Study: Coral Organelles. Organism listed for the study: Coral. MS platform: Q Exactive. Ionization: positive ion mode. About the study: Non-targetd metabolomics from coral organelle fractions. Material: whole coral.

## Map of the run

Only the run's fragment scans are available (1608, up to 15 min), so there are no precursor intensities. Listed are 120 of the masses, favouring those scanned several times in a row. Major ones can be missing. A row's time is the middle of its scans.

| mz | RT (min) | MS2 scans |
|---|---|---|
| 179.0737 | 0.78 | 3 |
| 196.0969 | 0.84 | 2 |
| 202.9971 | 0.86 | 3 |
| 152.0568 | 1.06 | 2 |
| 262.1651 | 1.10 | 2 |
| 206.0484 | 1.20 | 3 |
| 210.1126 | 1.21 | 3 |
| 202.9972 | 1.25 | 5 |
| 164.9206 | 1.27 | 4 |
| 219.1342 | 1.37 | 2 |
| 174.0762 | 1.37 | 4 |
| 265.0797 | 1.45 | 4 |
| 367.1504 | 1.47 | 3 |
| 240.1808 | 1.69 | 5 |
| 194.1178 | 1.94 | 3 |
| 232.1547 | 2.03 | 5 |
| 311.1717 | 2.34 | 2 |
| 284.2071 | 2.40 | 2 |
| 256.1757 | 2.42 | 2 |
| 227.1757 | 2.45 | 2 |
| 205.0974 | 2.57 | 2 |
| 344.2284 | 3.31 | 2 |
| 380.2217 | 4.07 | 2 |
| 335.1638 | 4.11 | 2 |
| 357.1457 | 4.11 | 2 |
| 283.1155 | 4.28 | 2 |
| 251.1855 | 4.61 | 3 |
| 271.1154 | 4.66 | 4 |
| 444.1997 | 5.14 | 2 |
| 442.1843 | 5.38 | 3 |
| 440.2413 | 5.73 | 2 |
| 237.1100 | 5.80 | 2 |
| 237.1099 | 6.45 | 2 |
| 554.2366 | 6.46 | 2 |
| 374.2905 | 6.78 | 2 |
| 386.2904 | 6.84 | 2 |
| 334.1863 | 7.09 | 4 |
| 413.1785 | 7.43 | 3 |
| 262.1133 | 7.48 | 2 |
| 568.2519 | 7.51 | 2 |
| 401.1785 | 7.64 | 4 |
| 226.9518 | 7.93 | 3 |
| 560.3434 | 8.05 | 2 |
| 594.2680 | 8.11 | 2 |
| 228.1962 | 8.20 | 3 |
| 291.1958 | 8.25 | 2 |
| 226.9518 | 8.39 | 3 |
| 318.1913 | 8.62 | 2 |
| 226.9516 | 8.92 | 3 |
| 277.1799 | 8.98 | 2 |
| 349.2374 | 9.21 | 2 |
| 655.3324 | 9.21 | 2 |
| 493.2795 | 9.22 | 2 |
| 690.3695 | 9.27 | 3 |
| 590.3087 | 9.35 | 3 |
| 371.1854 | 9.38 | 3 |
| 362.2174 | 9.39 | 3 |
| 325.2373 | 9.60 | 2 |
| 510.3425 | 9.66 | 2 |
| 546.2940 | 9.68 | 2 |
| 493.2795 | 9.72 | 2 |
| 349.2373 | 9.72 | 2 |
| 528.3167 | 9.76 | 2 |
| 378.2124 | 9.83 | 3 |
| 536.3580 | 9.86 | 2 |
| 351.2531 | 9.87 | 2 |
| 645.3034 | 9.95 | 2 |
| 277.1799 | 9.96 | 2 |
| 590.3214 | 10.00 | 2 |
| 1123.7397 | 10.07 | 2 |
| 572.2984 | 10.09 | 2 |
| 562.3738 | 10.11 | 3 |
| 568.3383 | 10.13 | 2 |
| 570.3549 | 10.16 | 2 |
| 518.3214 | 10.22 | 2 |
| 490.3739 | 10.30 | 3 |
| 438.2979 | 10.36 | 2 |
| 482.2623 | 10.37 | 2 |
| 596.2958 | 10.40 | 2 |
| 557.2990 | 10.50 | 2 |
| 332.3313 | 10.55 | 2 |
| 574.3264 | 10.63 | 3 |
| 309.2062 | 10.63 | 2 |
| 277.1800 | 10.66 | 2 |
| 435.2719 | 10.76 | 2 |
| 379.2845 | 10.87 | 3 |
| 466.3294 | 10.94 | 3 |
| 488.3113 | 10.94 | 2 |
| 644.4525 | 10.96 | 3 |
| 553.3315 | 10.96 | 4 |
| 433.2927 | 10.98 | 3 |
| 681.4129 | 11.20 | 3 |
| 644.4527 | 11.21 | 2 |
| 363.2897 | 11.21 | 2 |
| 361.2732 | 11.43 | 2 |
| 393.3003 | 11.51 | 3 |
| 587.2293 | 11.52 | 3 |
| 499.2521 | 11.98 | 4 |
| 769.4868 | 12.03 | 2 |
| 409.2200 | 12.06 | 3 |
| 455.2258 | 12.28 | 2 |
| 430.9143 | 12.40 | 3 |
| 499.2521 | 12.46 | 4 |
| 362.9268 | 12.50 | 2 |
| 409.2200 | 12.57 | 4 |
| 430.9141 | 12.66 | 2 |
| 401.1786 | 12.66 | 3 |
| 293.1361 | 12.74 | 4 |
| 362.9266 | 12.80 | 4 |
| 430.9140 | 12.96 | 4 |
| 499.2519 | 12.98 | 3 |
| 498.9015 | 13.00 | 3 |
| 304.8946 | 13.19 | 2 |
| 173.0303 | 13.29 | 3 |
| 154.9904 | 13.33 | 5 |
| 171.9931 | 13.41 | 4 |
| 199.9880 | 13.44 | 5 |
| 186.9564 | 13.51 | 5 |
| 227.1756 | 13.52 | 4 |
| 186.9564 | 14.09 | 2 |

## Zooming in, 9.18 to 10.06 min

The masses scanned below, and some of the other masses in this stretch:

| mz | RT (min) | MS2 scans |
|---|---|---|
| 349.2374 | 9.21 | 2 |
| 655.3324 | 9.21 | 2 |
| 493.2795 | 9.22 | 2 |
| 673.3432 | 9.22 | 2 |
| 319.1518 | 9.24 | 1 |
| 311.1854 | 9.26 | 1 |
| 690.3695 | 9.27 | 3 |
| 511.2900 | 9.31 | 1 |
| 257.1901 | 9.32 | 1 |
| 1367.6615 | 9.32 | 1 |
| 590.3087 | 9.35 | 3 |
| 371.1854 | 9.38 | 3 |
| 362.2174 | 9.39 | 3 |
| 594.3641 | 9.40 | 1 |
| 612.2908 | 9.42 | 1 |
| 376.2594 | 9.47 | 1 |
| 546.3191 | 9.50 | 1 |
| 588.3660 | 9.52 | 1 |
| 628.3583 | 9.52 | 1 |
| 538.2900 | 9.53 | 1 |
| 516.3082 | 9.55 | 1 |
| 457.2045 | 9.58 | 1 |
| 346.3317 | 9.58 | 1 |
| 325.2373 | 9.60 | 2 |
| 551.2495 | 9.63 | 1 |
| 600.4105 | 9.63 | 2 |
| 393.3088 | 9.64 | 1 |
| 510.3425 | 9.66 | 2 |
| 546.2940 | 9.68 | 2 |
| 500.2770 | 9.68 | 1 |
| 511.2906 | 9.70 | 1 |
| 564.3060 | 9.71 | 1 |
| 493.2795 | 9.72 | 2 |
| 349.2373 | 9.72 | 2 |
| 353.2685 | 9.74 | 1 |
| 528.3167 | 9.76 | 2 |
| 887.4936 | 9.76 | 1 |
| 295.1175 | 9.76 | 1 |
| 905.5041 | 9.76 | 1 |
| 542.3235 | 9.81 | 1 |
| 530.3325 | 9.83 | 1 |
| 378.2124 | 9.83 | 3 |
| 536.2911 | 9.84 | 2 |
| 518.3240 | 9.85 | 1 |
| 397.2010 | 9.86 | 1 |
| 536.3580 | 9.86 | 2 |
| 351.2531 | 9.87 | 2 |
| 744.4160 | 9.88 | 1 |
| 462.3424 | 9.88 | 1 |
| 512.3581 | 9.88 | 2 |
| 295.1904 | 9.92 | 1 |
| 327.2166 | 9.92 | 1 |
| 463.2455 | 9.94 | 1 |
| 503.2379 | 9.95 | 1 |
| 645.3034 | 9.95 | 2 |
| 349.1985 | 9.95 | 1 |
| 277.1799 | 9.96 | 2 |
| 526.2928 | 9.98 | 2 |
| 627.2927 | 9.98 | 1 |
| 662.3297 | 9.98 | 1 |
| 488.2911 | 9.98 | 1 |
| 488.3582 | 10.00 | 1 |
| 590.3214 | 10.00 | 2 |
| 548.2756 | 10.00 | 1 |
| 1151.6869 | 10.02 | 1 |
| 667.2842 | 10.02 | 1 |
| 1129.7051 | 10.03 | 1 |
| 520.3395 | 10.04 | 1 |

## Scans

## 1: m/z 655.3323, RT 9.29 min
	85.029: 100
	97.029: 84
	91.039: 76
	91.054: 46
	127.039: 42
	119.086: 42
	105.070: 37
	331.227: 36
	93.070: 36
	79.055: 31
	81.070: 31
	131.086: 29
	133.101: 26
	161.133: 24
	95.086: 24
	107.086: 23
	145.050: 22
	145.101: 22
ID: Ion formula probably C33H51O13+.
Peak formulas, by exact mass: 331.227 C21H31O3+ | 161.133 C12H17+ | 145.101 C11H13+ | 145.050 C6H9O4+ | 133.101 C10H13+ | 131.086 C10H11+ | 127.039 C6H7O3+ | 119.086 C9H11+ | 107.086 C8H11+ | 105.070 C8H9+ | 97.029 C5H5O2+ | 95.086 C7H11+ | 93.070 C7H9+ | 91.054 C7H7+ | 91.039 C3H7O3+ | 85.029 C4H5O2+ | 81.070 C6H9+ | 79.055 C6H7+

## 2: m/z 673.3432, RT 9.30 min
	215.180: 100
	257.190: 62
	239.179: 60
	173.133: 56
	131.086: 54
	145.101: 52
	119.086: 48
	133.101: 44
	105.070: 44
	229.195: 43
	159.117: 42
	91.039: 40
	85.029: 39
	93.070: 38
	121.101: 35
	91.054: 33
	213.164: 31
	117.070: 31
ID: Ion formula probably C33H53O14+.
Peak formulas, by exact mass: 257.190 C18H25O+ | 239.179 C18H23+ | 229.195 C17H25+ | 215.180 C16H23+ | 213.164 C16H21+ | 173.133 C13H17+ | 159.117 C12H15+ | 145.101 C11H13+ | 133.101 C10H13+ | 131.086 C10H11+ | 121.101 C9H13+ | 119.086 C9H11+ | 117.070 C9H9+ | 105.070 C8H9+ | 93.070 C7H9+ | 91.054 C7H7+ | 91.039 C3H7O3+ | 85.029 C4H5O2+

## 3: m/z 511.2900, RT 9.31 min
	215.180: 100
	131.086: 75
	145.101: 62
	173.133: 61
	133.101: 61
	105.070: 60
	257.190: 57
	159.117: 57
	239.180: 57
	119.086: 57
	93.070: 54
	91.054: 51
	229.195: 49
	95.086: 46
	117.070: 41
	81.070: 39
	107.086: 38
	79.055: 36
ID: Likely the lipid MGMG 18:5 (C27H42O9, [M+H]+).
Peak formulas, by exact mass: 257.190 C18H25O+ | 239.180 C18H23+ | 229.195 C17H25+ | 215.180 C16H23+ | 173.133 C13H17+ | 159.117 C12H15+ | 145.101 C11H13+ | 133.101 C10H13+ | 131.086 C10H11+ | 119.086 C9H11+ | 117.070 C9H9+ | 107.086 C8H11+ | 105.070 C8H9+ | 95.086 C7H11+ | 93.070 C7H9+ | 91.054 C7H7+ | 81.070 C6H9+ | 79.055 C6H7+

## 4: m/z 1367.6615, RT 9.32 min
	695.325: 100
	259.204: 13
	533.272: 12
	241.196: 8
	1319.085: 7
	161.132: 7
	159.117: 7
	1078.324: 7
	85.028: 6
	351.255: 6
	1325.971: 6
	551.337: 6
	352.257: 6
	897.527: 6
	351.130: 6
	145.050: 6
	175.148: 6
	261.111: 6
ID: Ion formula C66H104NaO28+; adduct and structure open. This ion alone may not settle the call. Much of the strong signal is not assigned to this ion.

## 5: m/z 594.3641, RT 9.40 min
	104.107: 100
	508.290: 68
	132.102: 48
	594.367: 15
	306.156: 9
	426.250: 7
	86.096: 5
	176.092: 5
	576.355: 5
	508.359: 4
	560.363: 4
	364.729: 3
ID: Formula candidates: C32H52NO9+, score 0.89. If C32H52NO9+: assigned product ions: 576.355 C32H50NO8+, 508.290 C27H42NO8+, 426.250 C22H36NO7+, 306.156 C13H24NO7+, 176.092 C7H14NO4+, 132.102 C6H14NO2+, 104.107 C5H14NO+, 86.096 C5H12N+.

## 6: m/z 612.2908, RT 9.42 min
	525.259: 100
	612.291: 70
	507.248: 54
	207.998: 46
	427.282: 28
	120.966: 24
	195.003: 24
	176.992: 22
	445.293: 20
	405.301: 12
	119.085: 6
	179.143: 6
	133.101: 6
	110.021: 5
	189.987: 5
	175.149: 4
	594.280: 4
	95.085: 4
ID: A weak lead: PS 22:3, C28H48NO10P, [M+Na]+.
Peak formulas, by exact mass: 612.291 C28H48NNaO10P+ (precursor) | 594.280 C28H46NNaO9P+ (loss of H2O) | 525.259 C25H43NaO8P+ (loss of C3H5NO2) | 507.248 C25H41NaO7P+ (loss of C3H7NO3) | 405.301 C25H41O4+ | 207.998 C3H8NNaO6P+ | 195.003 C3H9NaO6P+ | 189.987 C3H6NNaO5P+ | 179.143 C12H19O+ | 176.992 C3H7NaO5P+ | 175.149 C13H19+ | 133.101 C10H13+ | 119.085 C9H11+ | 110.021 C3H5NNaO2+ | 95.085 C7H11+

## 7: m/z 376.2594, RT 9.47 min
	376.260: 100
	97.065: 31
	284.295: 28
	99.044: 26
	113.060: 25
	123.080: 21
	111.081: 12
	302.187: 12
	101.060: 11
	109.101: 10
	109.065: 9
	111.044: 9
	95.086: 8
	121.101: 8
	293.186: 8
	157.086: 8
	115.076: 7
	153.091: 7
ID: Likely formula C21H33N3O3 ([M+H]+, ion C21H34N3O3+).
Chance of each structure for C21H33N3O3 [M+H]+: 0.43 CC(C)(C)C(=O)Nc1cc(NC(=O)C(C)(C)C)cc(NC(=O)C(C)(C)C)c1 | 0.04 N-[3,5-bis(2-methylbutanoylamino)phenyl]-2-methylbutanamide, CCC(C)C(=O)Nc1cc(NC(=O)C(C)CC)cc(NC(=O)C(C)CC)c1 | 0.03 CC(C)CC(=O)Nc1cc(NC(=O)C(C)(C)C)cc(NC(=O)C(C)(C)C)c1 | 0.50 not listed
Peak formulas, by exact mass: 376.260 C21H34N3O3+ (precursor) | 302.187 C17H24N3O2+ (loss of C4H10O) | 293.186 C16H25N2O3+ (loss of C5H9N) | 157.086 C8H13O3+ | 153.091 C9H13O2+ | 123.080 C8H11O+ | 121.101 C9H13+ | 115.076 C6H11O2+ | 113.060 C6H9O2+ | 111.081 C7H11O+ | 111.044 C6H7O2+ | 109.101 C8H13+ | 109.065 C7H9O+ | 101.060 C5H9O2+ | 99.044 C5H7O2+ | 97.065 C6H9O+ | 95.086 C7H11+

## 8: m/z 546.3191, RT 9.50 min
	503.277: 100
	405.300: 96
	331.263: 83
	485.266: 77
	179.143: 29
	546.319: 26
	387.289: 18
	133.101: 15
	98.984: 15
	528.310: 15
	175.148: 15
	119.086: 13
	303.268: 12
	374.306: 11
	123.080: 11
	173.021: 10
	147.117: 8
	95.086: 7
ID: Likely formula C27H48NO8P ([M+H]+, ion C27H49NO8P+). Class: Glycerophospholipids.
Chance of each structure for C27H48NO8P [M+H]+: 0.09 CCCCCc1oc(C=CCCCCCCCCC(=O)OCC(O)COP(=O)(O)OCCN)c(C)c1C (in silico) | 0.03 CCCCCc1oc(C=CCCCCCCCCC(=O)OC(CO)COP(=O)(O)OCCN)c(C)c1C (in silico) | 0.88 not listed
Peak formulas, by exact mass: 546.319 C27H49NO8P+ (precursor) | 528.310 C27H47NO7P+ (loss of H2O) | 503.277 C25H44O8P+ (loss of C2H5N) | 485.266 C25H42O7P+ (loss of C2H7NO) | 405.300 C25H41O4+ (loss of C2H8NO4P) | 387.289 C25H39O3+ | 374.306 C24H40NO2+ (loss of C3H9O6P) | 331.263 C22H35O2+ | 303.268 C21H35O+ | 179.143 C12H19O+ | 175.148 C13H19+ | 173.021 C3H10O6P+ | 147.117 C11H15+ | 133.101 C10H13+ | 123.080 C8H11O+ | 119.086 C9H11+ | 98.984 H4O4P+ | 95.086 C7H11+

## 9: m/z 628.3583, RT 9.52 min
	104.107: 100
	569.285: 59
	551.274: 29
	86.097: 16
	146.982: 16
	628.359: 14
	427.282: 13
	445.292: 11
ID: A weak lead: PC 22:2;O, C30H56NO9P, [M+Na]+.
Peak formulas, by exact mass: 628.359 C30H56NNaO9P+ (precursor) | 569.285 C27H47NaO9P+ (loss of C3H9N) | 146.982 C2H5NaO4P+ | 104.107 C5H14NO+ | 86.097 C5H12N+

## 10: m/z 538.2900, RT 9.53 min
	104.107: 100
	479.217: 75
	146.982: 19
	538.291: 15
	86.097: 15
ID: A weak lead: LPC 18:4, C26H46NO7P, [M+Na]+.
Peak formulas, by exact mass: 538.291 C26H46NNaO7P+ (precursor) | 479.217 C23H37NaO7P+ (loss of C3H9N) | 146.982 C2H5NaO4P+ | 104.107 C5H14NO+ | 86.097 C5H12N+

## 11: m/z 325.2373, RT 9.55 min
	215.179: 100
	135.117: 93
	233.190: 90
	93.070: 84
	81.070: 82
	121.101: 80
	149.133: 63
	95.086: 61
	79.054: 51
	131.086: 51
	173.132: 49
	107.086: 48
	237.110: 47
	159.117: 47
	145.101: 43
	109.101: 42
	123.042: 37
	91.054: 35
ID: Likely the lipid MG 16:3 (C19H32O4, [M+H]+).
Peak formulas, by exact mass: 233.190 C16H25O+ (loss of C3H8O3) | 215.179 C16H23+ | 173.132 C13H17+ | 159.117 C12H15+ | 149.133 C11H17+ (loss of C8H16O4) | 145.101 C11H13+ | 135.117 C10H15+ (loss of C9H18O4) | 131.086 C10H11+ | 121.101 C9H13+ | 109.101 C8H13+ | 107.086 C8H11+ | 95.086 C7H11+ | 93.070 C7H9+ | 91.054 C7H7+ | 81.070 C6H9+ | 79.054 C6H7+

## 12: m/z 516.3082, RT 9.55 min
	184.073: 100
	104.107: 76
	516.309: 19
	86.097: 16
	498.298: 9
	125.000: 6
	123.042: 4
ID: Elutes with scan 10, and together they fit one molecule, C26H46NO7P, as [M+Na]+ there and [M+H]+ here. LPC 18:4, C26H46NO7P, [M+H]+; lysophosphatidylcholine by its class-specific fragments.
Peak formulas, by exact mass: 516.309 C26H47NO7P+ (precursor) | 498.298 C26H45NO6P+ (loss of H2O) | 184.073 C5H15NO4P+ | 125.000 C2H6O4P+ | 104.107 C5H14NO+ | 86.097 C5H12N+

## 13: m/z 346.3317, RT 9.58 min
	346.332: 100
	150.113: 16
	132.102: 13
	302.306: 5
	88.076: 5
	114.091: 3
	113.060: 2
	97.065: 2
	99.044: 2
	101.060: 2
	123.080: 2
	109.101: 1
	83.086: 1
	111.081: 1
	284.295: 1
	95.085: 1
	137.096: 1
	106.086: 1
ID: Likely formula C20H44NO3 ([M]+, ion C20H44NO3+).
Chance of each structure for C20H44NO3 [M]+: 0.41 tris(2-hydroxyethyl)-tetradecylazanium, CCCCCCCCCCCCCC[N+](CCO)(CCO)CCO | 0.59 not listed
Peak formulas, by exact mass: 346.332 C20H44NO3+ (precursor) | 302.306 C18H40NO2+ (loss of C2H4O) | 284.295 C18H38NO+ (loss of C2H6O2) | 150.113 C6H16NO3+ (loss of C14H28) | 137.096 C9H13O+ | 132.102 C6H14NO2+ | 123.080 C8H11O+ | 114.091 C6H12NO+ | 113.060 C6H9O2+ | 111.081 C7H11O+ | 109.101 C8H13+ | 106.086 C4H12NO2+ | 101.060 C5H9O2+ | 99.044 C5H7O2+ | 97.065 C6H9O+ | 95.085 C7H11+ | 88.076 C4H10NO+ | 83.086 C6H11+

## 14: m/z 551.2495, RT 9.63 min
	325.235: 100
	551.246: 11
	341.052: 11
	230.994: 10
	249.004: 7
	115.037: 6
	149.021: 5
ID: Likely the lipid SQMG 14:0 (C23H44O11S, [M+Na]+).
Peak formulas, by exact mass: 551.246 C23H44NaO11S+ (precursor) | 341.052 C9H18NaO10S+ | 325.235 C17H34NaO4+ | 230.994 C6H8NaO6S+ | 115.037 C3H8NaO3+

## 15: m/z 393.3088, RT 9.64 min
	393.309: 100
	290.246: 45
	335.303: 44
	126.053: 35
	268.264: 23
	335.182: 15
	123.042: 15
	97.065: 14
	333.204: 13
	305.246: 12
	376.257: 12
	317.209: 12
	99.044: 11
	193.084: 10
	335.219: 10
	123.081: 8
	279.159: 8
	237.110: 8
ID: [M+Na]+ of C21H42N2O3; a weak lead is Myristamidopropyl betaine, CCCCCCCCCCCCCC(=O)NCCC[N+](C)(C)CC(=O)[O-] or something close to it. Class: Carboxylic acids and derivatives. A better scan would help confirm this.
Peak formulas, by exact mass: 393.309 C21H42N2NaO3+ (precursor) | 335.303 C19H40N2NaO+ (loss of C2H2O2) | 305.246 C18H34NaO2+ (loss of C3H8N2O) | 290.246 C17H33NNaO+ (loss of C4H9NO2) | 268.264 C17H34NO+ (loss of C4H8NNaO2) | 193.084 C9H14NaO3+ | 126.053 C4H9NNaO2+ | 123.081 C8H11O+ | 123.042 C5H8NaO2+ | 99.044 C5H7O2+ | 97.065 C6H9O+

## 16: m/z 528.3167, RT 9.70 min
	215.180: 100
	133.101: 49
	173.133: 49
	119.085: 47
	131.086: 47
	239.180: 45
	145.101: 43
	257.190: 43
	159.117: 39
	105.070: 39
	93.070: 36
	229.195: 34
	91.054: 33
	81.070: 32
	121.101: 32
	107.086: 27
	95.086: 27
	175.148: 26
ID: Ion formula probably C27H46NO9+.
Peak formulas, by exact mass: 257.190 C18H25O+ | 239.180 C18H23+ | 229.195 C17H25+ | 215.180 C16H23+ | 175.148 C13H19+ | 173.133 C13H17+ | 159.117 C12H15+ | 145.101 C11H13+ | 133.101 C10H13+ | 131.086 C10H11+ | 121.101 C9H13+ | 119.085 C9H11+ | 107.086 C8H11+ | 105.070 C8H9+ | 95.086 C7H11+ | 93.070 C7H9+ | 91.054 C7H7+ | 81.070 C6H9+

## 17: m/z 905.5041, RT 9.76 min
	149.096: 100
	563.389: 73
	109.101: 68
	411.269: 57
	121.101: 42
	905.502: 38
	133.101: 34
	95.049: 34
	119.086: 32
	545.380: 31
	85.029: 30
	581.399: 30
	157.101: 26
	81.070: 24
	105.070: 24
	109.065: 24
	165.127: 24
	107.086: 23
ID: Mass differences fit C12H20O10 to 581.399. Fragments with one fitting formula: 165.127 C11H17O+, 157.101 C12H13+, 149.096 C10H13O+, 133.101 C10H13+, 121.101 C9H13+, 119.086 C9H11+, 109.101 C8H13+, 109.065 C7H9O+, 107.086 C8H11+, 105.070 C8H9+, 95.049 C6H7O+, 85.029 C4H5O2+, 81.070 C6H9+.

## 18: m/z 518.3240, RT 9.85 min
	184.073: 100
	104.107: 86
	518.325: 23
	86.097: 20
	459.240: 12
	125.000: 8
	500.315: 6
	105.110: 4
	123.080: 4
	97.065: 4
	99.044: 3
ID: Likely formula C26H48NO7P ([M+H]+, ion C26H49NO7P+). Class: Glycerophospholipids.
Peak formulas, by exact mass: 518.325 C26H49NO7P+ (precursor) | 500.315 C26H47NO6P+ (loss of H2O) | 184.073 C5H15NO4P+ | 125.000 C2H6O4P+ | 104.107 C5H14NO+ | 86.097 C5H12N+

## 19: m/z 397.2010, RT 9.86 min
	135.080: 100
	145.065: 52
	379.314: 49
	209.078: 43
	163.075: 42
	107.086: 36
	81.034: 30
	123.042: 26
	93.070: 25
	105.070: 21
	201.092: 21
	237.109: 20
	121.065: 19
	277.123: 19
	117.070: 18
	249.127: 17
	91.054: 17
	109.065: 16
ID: Ion formula probably C24H29O5+.
Peak formulas, by exact mass: 277.123 C19H17O2+ (loss of C5H12O3) | 249.127 C18H17O+ (loss of C6H12O4) | 201.092 C13H13O2+ (loss of C11H16O3) | 163.075 C10H11O2+ | 145.065 C10H9O+ | 135.080 C9H11O+ | 121.065 C8H9O+ | 117.070 C9H9+ | 109.065 C7H9O+ | 107.086 C8H11+ | 105.070 C8H9+ | 93.070 C7H9+ | 91.054 C7H7+ | 81.034 C5H5O+

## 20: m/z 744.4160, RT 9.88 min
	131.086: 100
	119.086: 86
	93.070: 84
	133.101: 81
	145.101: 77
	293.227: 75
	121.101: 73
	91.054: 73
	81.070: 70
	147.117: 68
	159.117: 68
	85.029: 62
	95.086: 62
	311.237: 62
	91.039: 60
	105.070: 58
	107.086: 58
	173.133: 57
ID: Ion formula probably C37H62NO14+.
Peak formulas, by exact mass: 311.237 C22H31O+ | 293.227 C22H29+ | 173.133 C13H17+ | 159.117 C12H15+ | 147.117 C11H15+ | 145.101 C11H13+ | 133.101 C10H13+ | 131.086 C10H11+ | 121.101 C9H13+ | 119.086 C9H11+ | 107.086 C8H11+ | 105.070 C8H9+ | 95.086 C7H11+ | 93.070 C7H9+ | 91.054 C7H7+ | 91.039 C3H7O3+ | 85.029 C4H5O2+ | 81.070 C6H9+

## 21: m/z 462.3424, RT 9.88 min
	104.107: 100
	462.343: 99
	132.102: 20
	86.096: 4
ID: [M+H]+ of C24H47NO7; a weak lead is LDGCC 14:0, CCCCCCCCCCCCCC(=O)OCC(O)COC(OCC[N+](C)(C)C)C(=O)[O-] or something close to it.
Peak formulas, by exact mass: 462.343 C24H48NO7+ (precursor) | 132.102 C6H14NO2+ | 104.107 C5H14NO+

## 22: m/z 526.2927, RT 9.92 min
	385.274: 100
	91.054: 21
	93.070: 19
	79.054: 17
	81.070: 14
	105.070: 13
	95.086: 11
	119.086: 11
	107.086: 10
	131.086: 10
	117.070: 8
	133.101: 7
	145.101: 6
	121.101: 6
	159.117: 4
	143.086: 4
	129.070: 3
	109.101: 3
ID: Lipid: LPE 22:6 (C27H44NO7P, [M+H]+). Double-bond position and branching are not determined.
Peak formulas, by exact mass: 385.274 C25H37O3+ (loss of C2H8NO4P) | 159.117 C12H15+ | 145.101 C11H13+ | 133.101 C10H13+ | 131.086 C10H11+ | 121.101 C9H13+ | 119.086 C9H11+ | 117.070 C9H9+ | 107.086 C8H11+ | 105.070 C8H9+ | 95.086 C7H11+ | 93.070 C7H9+ | 91.054 C7H7+ | 81.070 C6H9+ | 79.054 C6H7+

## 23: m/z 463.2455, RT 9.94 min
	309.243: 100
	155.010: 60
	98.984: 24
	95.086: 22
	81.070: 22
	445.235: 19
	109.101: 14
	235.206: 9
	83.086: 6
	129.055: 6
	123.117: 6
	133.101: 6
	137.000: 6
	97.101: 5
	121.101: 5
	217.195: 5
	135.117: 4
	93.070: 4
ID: Ion formula probably C22H40O8P+.
Peak formulas, by exact mass: 445.235 C22H38O7P+ (loss of H2O) | 309.243 C19H33O3+ (loss of C3H7O5P) | 235.206 C16H27O+ | 217.195 C16H25+ | 155.010 C3H8O5P+ | 137.000 C3H6O4P+ | 135.117 C10H15+ | 133.101 C10H13+ | 129.055 C6H9O3+ | 123.117 C9H15+ | 121.101 C9H13+ | 109.101 C8H13+ | 98.984 H4O4P+ | 97.101 C7H13+ | 95.086 C7H11+ | 93.070 C7H9+ | 83.086 C6H11+ | 81.070 C6H9+

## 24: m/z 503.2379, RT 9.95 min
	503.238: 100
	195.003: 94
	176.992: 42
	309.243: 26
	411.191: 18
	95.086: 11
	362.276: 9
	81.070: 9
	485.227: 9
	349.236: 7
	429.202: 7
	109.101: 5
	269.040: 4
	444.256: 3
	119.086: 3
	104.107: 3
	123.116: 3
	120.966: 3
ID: Likely the lipid LPG 16:2 (C22H41O9P, [M+Na]+).
Peak formulas, by exact mass: 503.238 C22H41NaO9P+ (precursor) | 485.227 C22H39NaO8P+ (loss of H2O) | 429.202 C19H35NaO7P+ (loss of C3H6O2) | 411.191 C19H33NaO6P+ (loss of C3H8O3) | 349.236 C19H34NaO4+ (loss of C3H7O5P) | 309.243 C19H33O3+ (loss of C3H8NaO6P) | 195.003 C3H9NaO6P+ | 176.992 C3H7NaO5P+ | 109.101 C8H13+ | 95.086 C7H11+ | 81.070 C6H9+

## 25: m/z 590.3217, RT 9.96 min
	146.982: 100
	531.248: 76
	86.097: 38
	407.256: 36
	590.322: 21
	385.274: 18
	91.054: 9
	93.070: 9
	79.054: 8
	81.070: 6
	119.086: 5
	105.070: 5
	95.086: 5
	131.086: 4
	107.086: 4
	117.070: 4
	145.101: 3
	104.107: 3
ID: A weak lead: LPC 22:6, C30H50NO7P, [M+Na]+.
Peak formulas, by exact mass: 590.322 C30H50NNaO7P+ (precursor) | 531.248 C27H41NaO7P+ (loss of C3H9N) | 385.274 C25H37O3+ | 146.982 C2H5NaO4P+ | 131.086 C10H11+ | 119.086 C9H11+ | 107.086 C8H11+ | 105.070 C8H9+ | 95.086 C7H11+ | 93.070 C7H9+ | 91.054 C7H7+ | 86.097 C5H12N+ | 81.070 C6H9+ | 79.054 C6H7+

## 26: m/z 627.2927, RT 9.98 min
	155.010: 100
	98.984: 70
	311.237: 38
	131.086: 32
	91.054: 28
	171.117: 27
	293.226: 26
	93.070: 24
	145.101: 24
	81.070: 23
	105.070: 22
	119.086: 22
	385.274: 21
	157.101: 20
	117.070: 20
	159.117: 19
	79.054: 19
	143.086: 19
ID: A weak lead: LPI 22:6, C31H49O12P, [M+H-H2O]+. This ion alone may not settle the call.
Peak formulas, by exact mass: 385.274 C25H37O3+ | 311.237 C22H31O+ | 293.226 C22H29+ | 171.117 C13H15+ | 159.117 C12H15+ | 157.101 C12H13+ | 155.010 C3H8O5P+ | 145.101 C11H13+ | 143.086 C11H11+ | 131.086 C10H11+ | 119.086 C9H11+ | 117.070 C9H9+ | 105.070 C8H9+ | 98.984 H4O4P+ | 93.070 C7H9+ | 91.054 C7H7+ | 81.070 C6H9+ | 79.054 C6H7+

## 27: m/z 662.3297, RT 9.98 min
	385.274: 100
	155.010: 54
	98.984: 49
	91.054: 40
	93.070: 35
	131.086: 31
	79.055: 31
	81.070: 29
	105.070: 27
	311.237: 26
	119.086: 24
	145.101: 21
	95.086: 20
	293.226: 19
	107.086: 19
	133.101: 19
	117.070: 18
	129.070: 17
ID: Elutes with scan 26, and together they fit one molecule, C31H49O12P, as [M+H-H2O]+ there and [M+NH4]+ here. Likely the lipid LPI 22:6 (C31H49O12P, [M+NH4]+).
Peak formulas, by exact mass: 385.274 C25H37O3+ | 311.237 C22H31O+ | 293.226 C22H29+ | 155.010 C3H8O5P+ | 145.101 C11H13+ | 133.101 C10H13+ | 131.086 C10H11+ | 129.070 C10H9+ | 119.086 C9H11+ | 117.070 C9H9+ | 107.086 C8H11+ | 105.070 C8H9+ | 98.984 H4O4P+ | 95.086 C7H11+ | 93.070 C7H9+ | 91.054 C7H7+ | 81.070 C6H9+ | 79.055 C6H7+

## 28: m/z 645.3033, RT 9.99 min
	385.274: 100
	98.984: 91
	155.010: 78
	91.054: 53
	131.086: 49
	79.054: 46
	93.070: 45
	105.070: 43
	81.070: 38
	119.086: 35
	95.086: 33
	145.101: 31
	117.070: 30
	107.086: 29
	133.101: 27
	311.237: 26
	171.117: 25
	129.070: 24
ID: Elutes with scan 27, and the two masses fit one molecule, C31H49O12P, as [M+NH4]+ there and [M+H]+ here. A weak lead: LPI 22:6, C31H49O12P, [M+H]+.
Peak formulas, by exact mass: 385.274 C25H37O3+ | 311.237 C22H31O+ | 171.117 C13H15+ | 155.010 C3H8O5P+ | 145.101 C11H13+ | 133.101 C10H13+ | 131.086 C10H11+ | 129.070 C10H9+ | 119.086 C9H11+ | 117.070 C9H9+ | 107.086 C8H11+ | 105.070 C8H9+ | 98.984 H4O4P+ | 95.086 C7H11+ | 93.070 C7H9+ | 91.054 C7H7+ | 81.070 C6H9+ | 79.054 C6H7+

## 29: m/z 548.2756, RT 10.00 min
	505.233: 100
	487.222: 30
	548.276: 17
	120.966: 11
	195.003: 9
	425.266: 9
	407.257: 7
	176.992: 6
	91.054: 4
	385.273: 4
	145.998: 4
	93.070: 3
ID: Elutes with scan 22, and together they fit one molecule, C27H44NO7P, as [M+H]+ there and [M+Na]+ here. Likely the lipid LPE 22:6 (C27H44NO7P, [M+Na]+).
Peak formulas, by exact mass: 548.276 C27H44NNaO7P+ (precursor) | 505.233 C25H39NaO7P+ (loss of C2H5N) | 487.222 C25H37NaO6P+ (loss of C2H7NO) | 195.003 C3H9NaO6P+ | 176.992 C3H7NaO5P+ | 91.054 C7H7+

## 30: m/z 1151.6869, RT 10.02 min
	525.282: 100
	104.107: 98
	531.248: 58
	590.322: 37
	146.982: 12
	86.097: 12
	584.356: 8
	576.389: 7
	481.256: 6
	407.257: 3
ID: Fragments with one fitting formula: 104.107 C5H14NO+, 86.097 C5H12N+.

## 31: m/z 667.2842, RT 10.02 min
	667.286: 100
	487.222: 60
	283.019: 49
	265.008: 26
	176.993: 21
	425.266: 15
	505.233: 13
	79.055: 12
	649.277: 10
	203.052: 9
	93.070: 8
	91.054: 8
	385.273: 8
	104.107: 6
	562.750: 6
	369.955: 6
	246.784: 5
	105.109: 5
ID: Elutes with scan 27, and the two masses fit one molecule, C31H49O12P, as [M+NH4]+ there and [M+Na]+ here. A weak lead: LPI 22:6, C31H49O12P, [M+Na]+. This ion alone may not settle the call.
Peak formulas, by exact mass: 667.286 C31H49NaO12P+ (precursor) | 649.277 C31H47NaO11P+ (loss of H2O) | 505.233 C25H39NaO7P+ (loss of C6H10O5) | 487.222 C25H37NaO6P+ (loss of C6H12O6) | 283.019 C6H13NaO9P+ | 265.008 C6H11NaO8P+ | 203.052 C6H12NaO6+ | 176.993 C3H7NaO5P+ | 93.070 C7H9+ | 91.054 C7H7+ | 79.055 C6H7+

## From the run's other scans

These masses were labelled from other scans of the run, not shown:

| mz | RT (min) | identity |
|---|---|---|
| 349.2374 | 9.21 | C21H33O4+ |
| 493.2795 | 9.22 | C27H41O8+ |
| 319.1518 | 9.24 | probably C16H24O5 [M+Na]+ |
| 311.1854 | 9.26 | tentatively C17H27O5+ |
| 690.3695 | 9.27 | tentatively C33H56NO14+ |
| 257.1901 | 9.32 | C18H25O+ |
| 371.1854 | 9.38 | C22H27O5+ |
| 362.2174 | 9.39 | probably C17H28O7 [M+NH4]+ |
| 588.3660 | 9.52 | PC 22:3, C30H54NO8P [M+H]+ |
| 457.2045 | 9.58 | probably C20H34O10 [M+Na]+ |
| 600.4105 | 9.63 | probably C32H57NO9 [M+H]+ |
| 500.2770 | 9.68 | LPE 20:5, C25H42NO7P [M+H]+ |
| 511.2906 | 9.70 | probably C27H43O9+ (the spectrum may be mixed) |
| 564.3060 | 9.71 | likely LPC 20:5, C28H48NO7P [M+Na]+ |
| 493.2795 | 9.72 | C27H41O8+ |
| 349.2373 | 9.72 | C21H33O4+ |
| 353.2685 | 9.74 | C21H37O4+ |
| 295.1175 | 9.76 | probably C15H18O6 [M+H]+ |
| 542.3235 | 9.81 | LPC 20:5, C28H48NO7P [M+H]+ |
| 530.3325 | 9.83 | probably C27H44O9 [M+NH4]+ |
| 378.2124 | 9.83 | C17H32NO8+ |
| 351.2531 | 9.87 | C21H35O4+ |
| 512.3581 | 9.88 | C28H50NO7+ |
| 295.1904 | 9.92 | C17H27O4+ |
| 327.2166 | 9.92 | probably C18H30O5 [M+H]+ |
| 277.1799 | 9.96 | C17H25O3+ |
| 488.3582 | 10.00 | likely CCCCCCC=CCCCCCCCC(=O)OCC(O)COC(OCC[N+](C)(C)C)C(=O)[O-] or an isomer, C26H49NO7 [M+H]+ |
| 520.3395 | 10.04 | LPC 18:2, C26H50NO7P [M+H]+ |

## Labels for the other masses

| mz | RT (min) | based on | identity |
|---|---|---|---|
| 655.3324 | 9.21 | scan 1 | tentatively C33H51O13+ |
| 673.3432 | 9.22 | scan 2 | tentatively C33H53O14+ |
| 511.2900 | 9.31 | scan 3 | likely MGMG 18:5, C27H42O9 [M+H]+ |
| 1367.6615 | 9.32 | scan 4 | probably C66H104NaO28+ (the spectrum may be mixed) |
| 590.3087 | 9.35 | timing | probably [M+H]+ of the molecule that gives 612.2908 (tentatively PS 22:3) |
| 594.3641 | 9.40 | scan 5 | unknown |
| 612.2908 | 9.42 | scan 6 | tentatively PS 22:3, C28H48NO10P [M+Na]+ |
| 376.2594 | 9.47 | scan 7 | probably C21H33N3O3 [M+H]+ |
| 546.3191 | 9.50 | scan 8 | probably C27H48NO8P [M+H]+ |
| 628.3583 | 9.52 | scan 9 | tentatively PC 22:2;O, C30H56NO9P [M+Na]+ |
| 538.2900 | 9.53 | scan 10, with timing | probably [M+Na]+ of the molecule that gives 516.3082 (LPC 18:4) |
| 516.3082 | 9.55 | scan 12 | LPC 18:4, C26H46NO7P [M+H]+ |
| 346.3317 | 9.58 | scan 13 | probably C20H44NO3 [M]+ |
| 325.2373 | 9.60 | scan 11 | likely MG 16:3, C19H32O4 [M+H]+ |
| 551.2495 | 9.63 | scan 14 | likely SQMG 14:0, C23H44O11S [M+Na]+ |
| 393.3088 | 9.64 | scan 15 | tentatively Myristamidopropyl betaine or an isomer, C21H42N2O3 [M+Na]+, usually a lab contaminant |
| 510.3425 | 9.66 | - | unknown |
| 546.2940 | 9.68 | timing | probably [M+NH4]+ of the molecule that gives 551.2495 (likely SQMG 14:0) |
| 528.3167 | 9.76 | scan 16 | tentatively C27H46NO9+ |
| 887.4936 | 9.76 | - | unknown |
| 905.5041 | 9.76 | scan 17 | unknown |
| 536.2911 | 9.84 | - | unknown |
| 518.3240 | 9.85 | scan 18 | probably C26H48NO7P [M+H]+ |
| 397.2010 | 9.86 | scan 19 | tentatively C24H29O5+ |
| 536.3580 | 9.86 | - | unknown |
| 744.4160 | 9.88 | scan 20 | tentatively C37H62NO14+ |
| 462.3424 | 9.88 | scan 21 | tentatively LDGCC 14:0 or an isomer, C24H47NO7 [M+H]+ |
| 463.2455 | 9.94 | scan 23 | tentatively C22H40O8P+ |
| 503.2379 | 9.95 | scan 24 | likely LPG 16:2, C22H41O9P [M+Na]+ |
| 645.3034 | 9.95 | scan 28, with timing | probably [M+H]+ of the molecule that gives 662.3297 (likely LPI 22:6) |
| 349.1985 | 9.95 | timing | probably [M+Na]+ of the molecule that gives 327.2166 (C18H30O5) |
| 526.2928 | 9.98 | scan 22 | LPE 22:6, C27H44NO7P [M+H]+ |
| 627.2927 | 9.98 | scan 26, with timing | probably [M+H-H2O]+ of the molecule that gives 662.3297 (likely LPI 22:6) |
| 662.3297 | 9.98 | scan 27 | likely LPI 22:6, C31H49O12P [M+NH4]+ |
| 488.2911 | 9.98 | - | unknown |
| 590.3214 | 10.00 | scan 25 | tentatively LPC 22:6, C30H50NO7P [M+Na]+ |
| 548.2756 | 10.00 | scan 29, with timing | probably [M+Na]+ of the molecule that gives 526.2928 (LPE 22:6) |
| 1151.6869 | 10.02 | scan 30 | unknown |
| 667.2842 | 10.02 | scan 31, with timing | probably [M+Na]+ of the molecule that gives 662.3297 (likely LPI 22:6) |
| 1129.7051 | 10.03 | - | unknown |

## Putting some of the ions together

- At 9.42 min, 2 masses probably come from one molecule, tentatively PS 22:3 (C28H48NO10P): 612.2908 [M+Na]+ and 590.3087 [M+H]+.
- At 9.55 min, 2 masses probably come from one molecule, LPC 18:4 (C26H46NO7P): 516.3082 [M+H]+ and 538.2900 [M+Na]+.
- At 9.63 min, 2 masses probably come from one molecule, likely SQMG 14:0 (C23H44O11S): 551.2495 [M+Na]+ and 546.2940 [M+NH4]+.
- At 9.92 min, 2 masses probably come from one molecule, C18H30O5: 327.2166 [M+H]+ and 349.1985 [M+Na]+.
- At 9.98 min, 2 masses probably come from one molecule, LPE 22:6 (C27H44NO7P): 526.2928 [M+H]+ and 548.2756 [M+Na]+.
- At 9.98 min, 4 masses probably come from one molecule, likely LPI 22:6 (C31H49O12P): 662.3297 [M+NH4]+, 645.3034 [M+H]+, 667.2842 [M+Na]+ and 627.2927 [M+H-H2O]+.